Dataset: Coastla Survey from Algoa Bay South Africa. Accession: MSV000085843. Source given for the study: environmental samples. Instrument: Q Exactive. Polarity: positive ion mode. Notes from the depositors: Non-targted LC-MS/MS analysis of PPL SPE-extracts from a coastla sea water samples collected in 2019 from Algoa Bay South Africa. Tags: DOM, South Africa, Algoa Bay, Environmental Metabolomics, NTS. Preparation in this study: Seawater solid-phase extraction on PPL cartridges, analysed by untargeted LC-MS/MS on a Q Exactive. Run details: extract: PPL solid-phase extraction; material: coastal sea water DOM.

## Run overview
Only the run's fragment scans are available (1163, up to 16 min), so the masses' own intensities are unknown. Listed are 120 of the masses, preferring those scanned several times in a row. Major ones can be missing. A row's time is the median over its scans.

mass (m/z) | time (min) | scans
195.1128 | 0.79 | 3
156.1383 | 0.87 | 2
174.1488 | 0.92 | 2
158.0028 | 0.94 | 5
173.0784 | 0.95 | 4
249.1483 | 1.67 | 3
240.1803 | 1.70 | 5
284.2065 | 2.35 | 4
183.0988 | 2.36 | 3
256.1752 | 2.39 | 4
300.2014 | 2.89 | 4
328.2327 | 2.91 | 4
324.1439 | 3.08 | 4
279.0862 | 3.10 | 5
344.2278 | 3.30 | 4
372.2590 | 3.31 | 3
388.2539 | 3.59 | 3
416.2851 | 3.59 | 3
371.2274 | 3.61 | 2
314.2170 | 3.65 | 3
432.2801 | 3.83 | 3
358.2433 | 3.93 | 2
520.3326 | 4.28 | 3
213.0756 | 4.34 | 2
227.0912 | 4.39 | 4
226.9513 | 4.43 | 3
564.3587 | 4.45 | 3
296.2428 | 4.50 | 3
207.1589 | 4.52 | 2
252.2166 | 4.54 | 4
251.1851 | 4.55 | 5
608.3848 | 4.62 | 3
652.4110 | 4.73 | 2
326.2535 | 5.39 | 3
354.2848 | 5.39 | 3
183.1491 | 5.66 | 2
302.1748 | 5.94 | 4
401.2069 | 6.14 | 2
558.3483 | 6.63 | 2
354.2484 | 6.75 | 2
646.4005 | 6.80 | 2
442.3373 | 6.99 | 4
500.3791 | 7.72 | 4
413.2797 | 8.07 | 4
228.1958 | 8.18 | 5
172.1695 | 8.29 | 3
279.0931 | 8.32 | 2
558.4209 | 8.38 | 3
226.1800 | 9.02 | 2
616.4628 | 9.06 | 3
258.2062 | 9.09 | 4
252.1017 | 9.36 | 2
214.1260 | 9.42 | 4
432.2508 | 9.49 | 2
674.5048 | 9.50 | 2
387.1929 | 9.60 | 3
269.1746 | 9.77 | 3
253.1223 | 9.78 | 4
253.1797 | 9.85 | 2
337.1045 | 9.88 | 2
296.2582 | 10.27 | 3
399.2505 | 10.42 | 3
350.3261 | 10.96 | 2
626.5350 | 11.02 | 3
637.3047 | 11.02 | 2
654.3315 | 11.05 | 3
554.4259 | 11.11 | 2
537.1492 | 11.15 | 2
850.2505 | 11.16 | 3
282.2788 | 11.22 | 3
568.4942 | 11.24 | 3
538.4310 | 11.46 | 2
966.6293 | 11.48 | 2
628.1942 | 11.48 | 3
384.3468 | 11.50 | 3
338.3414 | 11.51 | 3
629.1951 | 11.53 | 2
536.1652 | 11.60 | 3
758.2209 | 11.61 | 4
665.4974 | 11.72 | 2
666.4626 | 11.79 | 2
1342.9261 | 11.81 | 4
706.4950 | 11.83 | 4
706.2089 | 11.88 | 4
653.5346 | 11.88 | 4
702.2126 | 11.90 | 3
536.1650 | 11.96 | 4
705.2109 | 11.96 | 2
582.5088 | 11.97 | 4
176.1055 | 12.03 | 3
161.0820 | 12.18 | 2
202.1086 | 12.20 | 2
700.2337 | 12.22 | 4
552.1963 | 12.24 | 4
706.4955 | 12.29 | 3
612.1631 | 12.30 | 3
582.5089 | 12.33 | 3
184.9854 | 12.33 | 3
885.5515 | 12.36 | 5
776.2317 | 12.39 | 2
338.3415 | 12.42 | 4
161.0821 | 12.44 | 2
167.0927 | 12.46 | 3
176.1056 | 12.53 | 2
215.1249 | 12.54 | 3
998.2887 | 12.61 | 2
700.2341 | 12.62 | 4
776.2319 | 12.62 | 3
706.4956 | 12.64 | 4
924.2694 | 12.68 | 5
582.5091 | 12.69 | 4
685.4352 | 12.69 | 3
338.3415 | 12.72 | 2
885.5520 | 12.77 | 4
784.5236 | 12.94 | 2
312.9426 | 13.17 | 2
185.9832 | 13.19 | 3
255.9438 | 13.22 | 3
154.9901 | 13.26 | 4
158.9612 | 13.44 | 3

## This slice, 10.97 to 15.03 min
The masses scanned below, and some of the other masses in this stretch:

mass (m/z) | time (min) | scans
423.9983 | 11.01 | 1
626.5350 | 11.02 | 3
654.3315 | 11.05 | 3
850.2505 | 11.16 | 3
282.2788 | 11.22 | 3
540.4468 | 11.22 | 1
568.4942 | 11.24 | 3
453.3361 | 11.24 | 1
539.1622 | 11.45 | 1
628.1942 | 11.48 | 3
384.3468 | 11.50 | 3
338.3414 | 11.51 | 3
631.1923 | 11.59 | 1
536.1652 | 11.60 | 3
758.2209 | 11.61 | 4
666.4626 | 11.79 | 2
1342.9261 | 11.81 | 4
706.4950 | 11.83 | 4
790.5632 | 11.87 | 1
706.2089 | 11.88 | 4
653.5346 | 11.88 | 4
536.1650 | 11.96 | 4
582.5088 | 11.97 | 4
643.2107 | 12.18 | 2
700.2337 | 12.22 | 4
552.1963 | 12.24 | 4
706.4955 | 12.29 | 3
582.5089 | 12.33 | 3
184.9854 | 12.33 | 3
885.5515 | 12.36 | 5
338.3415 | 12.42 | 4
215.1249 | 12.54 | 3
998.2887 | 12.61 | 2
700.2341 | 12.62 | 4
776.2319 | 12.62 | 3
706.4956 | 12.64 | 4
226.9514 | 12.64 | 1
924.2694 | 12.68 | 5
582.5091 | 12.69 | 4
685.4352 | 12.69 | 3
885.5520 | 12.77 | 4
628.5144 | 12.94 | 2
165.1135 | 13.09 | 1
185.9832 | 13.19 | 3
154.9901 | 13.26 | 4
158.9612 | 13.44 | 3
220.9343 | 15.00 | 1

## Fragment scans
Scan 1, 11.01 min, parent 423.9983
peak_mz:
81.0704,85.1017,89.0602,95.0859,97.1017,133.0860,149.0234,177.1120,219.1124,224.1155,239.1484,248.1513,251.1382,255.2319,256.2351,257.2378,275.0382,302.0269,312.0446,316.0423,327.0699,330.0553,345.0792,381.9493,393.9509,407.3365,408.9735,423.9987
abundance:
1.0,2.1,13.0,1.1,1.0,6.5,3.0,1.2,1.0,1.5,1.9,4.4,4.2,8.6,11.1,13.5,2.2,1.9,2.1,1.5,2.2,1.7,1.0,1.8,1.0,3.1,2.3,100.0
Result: Small ions: 149.0234 C8H5O3+, 133.0860 C6H13O3+, 97.1017 C7H13+, 95.0859 C7H11+, 89.0602 C4H9O2+, 85.1017 C6H13+, 81.0704 C6H9+. Commonly read as 149.0234 (phthalate), 133.0860 (polyethylene glycol unit), 89.0602 (polyethylene glycol unit), though other structures fit.

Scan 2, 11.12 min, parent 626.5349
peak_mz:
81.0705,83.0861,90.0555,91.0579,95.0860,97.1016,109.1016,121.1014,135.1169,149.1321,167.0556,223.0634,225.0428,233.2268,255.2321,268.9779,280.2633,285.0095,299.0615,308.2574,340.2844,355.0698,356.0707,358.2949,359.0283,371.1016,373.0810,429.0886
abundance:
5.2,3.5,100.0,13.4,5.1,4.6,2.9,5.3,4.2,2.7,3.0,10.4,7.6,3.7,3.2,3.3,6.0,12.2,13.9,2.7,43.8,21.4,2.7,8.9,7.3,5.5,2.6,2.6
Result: C37H72NO6+; most likely C37H71NO6 as [M+H]+. No structure assigned.

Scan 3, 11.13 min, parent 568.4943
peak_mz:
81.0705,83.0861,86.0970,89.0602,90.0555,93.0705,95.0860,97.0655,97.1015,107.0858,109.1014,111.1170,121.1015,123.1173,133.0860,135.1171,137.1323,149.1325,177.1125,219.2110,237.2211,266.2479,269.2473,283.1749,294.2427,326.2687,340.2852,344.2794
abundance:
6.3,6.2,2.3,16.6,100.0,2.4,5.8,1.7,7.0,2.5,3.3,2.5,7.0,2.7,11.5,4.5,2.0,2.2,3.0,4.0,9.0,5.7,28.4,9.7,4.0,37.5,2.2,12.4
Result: C34H66NO5+; most likely C34H65NO5 as [M+H]+. No structure assigned. Likely class: Carboxylic acids and derivatives.
Ranked candidates for C34H65NO5 [M+H]+:
- 0.08 COC(=O)CNC(=O)CC(CCCCCCCCCCC(C)C)OC(=O)CCCCCCCCCCCC(C)C (in silico)
- 0.07 CCCCCCCCCCCCCC(CC(=O)NCC(=O)OC)OC(=O)CCCCCCCCCCCC(C)C (in silico)
- 0.85 something else
Assigned peaks:
- 81.0705: C6H9+
- 83.0861: C6H11+
- 90.0555: C3H8NO2+
- 95.0860: C7H11+
- 97.1015: C7H13+
- 121.1015: C9H13+
- 135.1171: C10H15+
- 237.2211: C16H29O+
- 266.2479: C17H32NO+
- 269.2473: C17H33O2+
- 344.2794: C19H38NO4+

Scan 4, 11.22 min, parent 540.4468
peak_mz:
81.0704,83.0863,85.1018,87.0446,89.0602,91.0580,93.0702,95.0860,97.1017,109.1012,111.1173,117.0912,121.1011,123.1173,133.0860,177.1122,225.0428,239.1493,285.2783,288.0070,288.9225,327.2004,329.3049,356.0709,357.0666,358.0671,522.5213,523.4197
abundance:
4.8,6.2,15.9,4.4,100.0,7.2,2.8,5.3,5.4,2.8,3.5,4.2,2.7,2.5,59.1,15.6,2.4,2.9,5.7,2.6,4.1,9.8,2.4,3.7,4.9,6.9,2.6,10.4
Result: C28H62NO8+; most likely C28H58O8 as [M+NH4]+. No structure assigned. Likely class: Organooxygen compounds.
Ranked candidates for C28H58O8 [M+NH4]+:
- 0.52 CCCCCCCCCCCCCCOCCOCCOCCOCCOCCOCCOCCO
- 0.48 something else
Assigned peaks:
- 81.0704: C6H9+
- 83.0863: C6H11+
- 85.1018: C6H13+
- 87.0446: C4H7O2+
- 95.0860: C7H11+
- 97.1017: C7H13+
- 117.0912: C6H13O2+

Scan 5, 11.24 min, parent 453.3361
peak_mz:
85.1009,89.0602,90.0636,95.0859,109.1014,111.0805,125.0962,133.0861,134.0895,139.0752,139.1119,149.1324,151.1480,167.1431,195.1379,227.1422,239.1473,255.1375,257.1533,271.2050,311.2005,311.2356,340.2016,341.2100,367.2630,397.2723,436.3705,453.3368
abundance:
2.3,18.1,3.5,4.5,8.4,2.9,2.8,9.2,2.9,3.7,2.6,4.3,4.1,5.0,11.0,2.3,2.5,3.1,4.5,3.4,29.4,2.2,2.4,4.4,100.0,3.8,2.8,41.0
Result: Ion formula C30H45O3+; adduct and structure open.
Assigned peaks:
- 95.0859: C7H11+
- 109.1014: C8H13+
- 149.1324: C11H17+
- 151.1480: C11H19+
- 167.1431: C11H19O+
- 195.1379: C12H19O2+
- 311.2005: C21H27O2+ loss of C9H18O
- 367.2630: C25H35O2+ loss of C5H10O
- 453.3368: C30H45O3+ precursor

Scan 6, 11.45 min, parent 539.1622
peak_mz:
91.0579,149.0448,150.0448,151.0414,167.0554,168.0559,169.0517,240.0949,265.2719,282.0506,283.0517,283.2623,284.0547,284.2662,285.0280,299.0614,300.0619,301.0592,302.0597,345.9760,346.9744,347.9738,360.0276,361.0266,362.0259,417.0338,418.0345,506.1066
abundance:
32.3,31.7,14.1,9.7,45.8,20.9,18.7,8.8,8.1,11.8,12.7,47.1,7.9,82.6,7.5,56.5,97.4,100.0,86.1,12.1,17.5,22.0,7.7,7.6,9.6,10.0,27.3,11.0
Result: Small ions: 169.0517 C9H5N4+, 149.0448 C5H9O5+.

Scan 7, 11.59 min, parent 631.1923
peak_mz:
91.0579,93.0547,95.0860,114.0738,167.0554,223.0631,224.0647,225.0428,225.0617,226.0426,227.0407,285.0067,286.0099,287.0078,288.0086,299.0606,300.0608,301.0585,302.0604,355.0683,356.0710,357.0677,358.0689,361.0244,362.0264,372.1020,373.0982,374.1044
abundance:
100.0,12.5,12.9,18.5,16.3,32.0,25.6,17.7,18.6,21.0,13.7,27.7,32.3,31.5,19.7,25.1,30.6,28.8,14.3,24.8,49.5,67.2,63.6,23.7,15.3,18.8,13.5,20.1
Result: Small ions: 95.0860 C7H11+, 93.0547 C3H9O3+.

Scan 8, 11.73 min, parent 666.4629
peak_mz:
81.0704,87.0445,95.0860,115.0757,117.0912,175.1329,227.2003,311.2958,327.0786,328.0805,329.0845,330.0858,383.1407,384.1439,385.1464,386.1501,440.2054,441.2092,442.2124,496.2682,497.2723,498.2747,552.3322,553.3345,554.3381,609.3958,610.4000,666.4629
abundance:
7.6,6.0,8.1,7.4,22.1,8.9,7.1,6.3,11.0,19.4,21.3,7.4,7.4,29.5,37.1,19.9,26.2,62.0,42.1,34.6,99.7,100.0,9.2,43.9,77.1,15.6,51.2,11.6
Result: Small ions: 117.0912 C6H13O2+, 115.0757 C6H11O2+, 95.0860 C7H11+, 87.0445 C4H7O2+, 81.0704 C6H9+.

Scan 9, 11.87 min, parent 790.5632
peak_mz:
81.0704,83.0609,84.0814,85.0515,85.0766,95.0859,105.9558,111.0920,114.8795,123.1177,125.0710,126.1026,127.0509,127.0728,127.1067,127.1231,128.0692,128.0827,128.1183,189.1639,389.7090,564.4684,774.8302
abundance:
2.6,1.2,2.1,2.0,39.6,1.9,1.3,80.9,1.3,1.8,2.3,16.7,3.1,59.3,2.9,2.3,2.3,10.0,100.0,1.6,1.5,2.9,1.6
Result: Small ions: 128.1183 C6H14N3+, 126.1026 C6H12N3+, 111.0920 C6H11N2+, 85.0766 C4H9N2+.

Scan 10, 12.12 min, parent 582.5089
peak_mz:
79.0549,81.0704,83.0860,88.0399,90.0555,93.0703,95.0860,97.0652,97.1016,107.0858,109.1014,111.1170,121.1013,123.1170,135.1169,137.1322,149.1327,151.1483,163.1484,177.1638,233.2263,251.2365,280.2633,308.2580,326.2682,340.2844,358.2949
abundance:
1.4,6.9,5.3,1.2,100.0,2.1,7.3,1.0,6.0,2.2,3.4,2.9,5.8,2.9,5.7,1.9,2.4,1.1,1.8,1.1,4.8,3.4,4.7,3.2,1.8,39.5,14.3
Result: C35H68NO5+; most likely C35H67NO5 as [M+H]+. No structure assigned. Likely class: Carboxylic acids and derivatives.
Ranked candidates for C35H67NO5 [M+H]+:
- 0.20 COC(=O)CNC(=O)CC(CCCCCCCCCCCC(C)C)OC(=O)CCCCCCCCCCCC(C)C (in silico)
- 0.80 something else
Assigned peaks:
- 81.0704: C6H9+
- 83.0860: C6H11+
- 90.0555: C3H8NO2+
- 95.0860: C7H11+
- 97.1016: C7H13+
- 121.1013: C9H13+
- 135.1169: C10H15+
- 233.2263: C17H29+

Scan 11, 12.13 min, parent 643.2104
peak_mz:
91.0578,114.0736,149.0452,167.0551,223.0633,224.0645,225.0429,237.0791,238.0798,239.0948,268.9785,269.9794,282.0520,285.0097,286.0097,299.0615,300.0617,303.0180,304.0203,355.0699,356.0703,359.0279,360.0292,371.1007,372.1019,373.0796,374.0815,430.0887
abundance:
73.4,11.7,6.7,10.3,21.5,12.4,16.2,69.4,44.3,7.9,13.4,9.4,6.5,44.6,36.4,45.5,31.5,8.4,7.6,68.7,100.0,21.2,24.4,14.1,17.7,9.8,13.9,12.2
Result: Small ions: 149.0452 C5H9O5+.

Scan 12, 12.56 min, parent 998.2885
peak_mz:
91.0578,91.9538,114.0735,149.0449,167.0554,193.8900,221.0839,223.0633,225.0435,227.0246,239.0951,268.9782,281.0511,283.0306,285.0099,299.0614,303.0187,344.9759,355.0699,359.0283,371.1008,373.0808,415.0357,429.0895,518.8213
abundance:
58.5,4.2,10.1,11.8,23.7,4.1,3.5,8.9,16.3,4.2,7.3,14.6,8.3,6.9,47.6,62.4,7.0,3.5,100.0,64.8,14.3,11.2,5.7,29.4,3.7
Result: Likely siloxane background ion.

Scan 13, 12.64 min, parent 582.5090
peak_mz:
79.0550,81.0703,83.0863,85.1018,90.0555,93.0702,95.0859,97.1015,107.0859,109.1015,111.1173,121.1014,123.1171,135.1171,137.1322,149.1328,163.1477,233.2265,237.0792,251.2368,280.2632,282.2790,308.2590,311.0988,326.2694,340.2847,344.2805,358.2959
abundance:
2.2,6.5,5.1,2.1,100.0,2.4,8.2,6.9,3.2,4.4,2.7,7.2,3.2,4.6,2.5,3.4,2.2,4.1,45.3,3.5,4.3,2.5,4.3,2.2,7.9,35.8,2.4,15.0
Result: C35H68NO5+; most likely C35H67NO5 as [M+H]+. No structure assigned. Likely class: Carboxylic acids and derivatives.
Ranked candidates for C35H67NO5 [M+H]+:
- 0.20 COC(=O)CNC(=O)CC(CCCCCCCCCCCC(C)C)OC(=O)CCCCCCCCCCCC(C)C (in silico)
- 0.80 something else
Assigned peaks:
- 81.0703: C6H9+
- 83.0863: C6H11+
- 90.0555: C3H8NO2+
- 95.0859: C7H11+
- 97.1015: C7H13+
- 109.1015: C8H13+
- 121.1014: C9H13+
- 135.1171: C10H15+
- 233.2265: C17H29+
- 308.2590: C19H34NO2+
- 326.2694: C19H36NO3+
- 340.2847: C20H38NO3+
- 358.2959: C20H40NO4+

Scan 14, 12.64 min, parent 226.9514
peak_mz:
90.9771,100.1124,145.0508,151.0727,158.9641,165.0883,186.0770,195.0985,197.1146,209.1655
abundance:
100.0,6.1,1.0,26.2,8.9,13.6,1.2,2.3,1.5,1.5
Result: Likely salt cluster ion. This scan alone may not settle the call.

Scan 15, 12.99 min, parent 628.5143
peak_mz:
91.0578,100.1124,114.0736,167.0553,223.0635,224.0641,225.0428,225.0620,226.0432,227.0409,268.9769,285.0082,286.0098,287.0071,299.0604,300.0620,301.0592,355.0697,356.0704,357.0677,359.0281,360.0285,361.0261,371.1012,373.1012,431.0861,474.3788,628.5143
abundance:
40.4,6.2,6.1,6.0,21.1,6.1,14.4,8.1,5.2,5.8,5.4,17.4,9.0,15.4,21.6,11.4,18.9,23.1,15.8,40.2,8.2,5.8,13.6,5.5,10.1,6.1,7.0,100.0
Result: Ion formula C36H70NO7+; adduct and structure open.

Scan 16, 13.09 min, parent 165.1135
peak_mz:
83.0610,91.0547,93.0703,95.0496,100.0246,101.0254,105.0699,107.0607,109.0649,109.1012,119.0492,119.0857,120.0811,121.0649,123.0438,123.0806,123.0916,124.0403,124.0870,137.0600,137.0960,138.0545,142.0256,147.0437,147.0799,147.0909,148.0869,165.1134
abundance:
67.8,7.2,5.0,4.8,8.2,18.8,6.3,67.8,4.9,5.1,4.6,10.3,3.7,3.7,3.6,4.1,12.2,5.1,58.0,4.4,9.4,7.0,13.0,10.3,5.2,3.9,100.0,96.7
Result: Ion formula C8H13N4+; adduct and structure open.
Assigned peaks:
- 83.0610: C4H7N2+ loss of C4H6N2
- 107.0607: C6H7N2+ loss of C2H6N2
- 123.0916: C7H11N2+ loss of CH2N2
- 124.0870: C6H10N3+ loss of C2H3N
- 148.0869: C8H10N3+ loss of NH3
- 165.1134: C8H13N4+ precursor

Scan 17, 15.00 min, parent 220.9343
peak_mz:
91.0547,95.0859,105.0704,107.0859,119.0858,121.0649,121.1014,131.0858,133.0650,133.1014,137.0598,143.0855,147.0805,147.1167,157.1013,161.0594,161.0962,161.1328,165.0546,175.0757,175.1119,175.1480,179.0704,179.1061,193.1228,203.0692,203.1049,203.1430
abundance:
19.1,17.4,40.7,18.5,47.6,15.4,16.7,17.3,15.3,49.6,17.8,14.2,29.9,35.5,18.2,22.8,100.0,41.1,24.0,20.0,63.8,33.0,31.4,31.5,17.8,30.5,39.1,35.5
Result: Unassigned.

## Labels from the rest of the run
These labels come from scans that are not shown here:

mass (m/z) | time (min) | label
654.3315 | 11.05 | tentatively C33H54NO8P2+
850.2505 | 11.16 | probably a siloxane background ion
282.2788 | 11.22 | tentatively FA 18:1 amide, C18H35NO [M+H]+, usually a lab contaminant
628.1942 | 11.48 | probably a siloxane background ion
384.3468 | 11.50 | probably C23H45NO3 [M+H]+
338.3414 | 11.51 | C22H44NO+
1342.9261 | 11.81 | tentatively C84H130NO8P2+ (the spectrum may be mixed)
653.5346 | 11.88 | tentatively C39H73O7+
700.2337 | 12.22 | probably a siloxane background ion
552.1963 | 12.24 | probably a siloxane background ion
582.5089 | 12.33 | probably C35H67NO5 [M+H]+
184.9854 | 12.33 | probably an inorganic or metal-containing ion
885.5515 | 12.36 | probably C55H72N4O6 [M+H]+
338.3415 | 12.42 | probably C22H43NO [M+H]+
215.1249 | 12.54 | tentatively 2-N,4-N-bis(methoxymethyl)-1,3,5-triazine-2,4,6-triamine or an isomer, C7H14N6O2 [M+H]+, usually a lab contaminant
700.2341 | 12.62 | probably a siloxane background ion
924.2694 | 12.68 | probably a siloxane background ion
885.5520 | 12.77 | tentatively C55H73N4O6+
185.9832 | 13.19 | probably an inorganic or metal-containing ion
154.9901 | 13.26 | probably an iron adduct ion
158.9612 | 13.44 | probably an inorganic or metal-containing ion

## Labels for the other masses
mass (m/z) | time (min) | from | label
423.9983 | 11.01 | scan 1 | unknown
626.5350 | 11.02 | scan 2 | probably C37H71NO6 [M+H]+
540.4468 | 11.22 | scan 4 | probably C28H58O8 [M+NH4]+
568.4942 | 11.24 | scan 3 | probably C34H65NO5 [M+H]+
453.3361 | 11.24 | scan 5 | C30H45O3+
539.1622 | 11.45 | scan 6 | unknown
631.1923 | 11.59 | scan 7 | unknown
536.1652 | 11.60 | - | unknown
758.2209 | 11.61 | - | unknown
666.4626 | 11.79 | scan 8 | unknown
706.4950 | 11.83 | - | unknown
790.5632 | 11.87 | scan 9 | unknown
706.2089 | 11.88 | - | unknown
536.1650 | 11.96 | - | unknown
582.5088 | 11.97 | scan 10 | probably C35H67NO5 [M+H]+
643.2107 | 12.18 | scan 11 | unknown
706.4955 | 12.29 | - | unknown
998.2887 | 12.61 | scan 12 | probably a siloxane background ion
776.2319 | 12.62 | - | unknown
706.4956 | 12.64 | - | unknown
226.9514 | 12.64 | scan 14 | probably a salt cluster ion
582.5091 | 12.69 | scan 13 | probably C35H67NO5 [M+H]+
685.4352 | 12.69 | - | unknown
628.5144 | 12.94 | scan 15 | probably C36H70NO7+
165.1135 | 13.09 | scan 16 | C8H13N4+
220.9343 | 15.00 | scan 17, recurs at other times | unknown (perhaps background, or a peak's tail)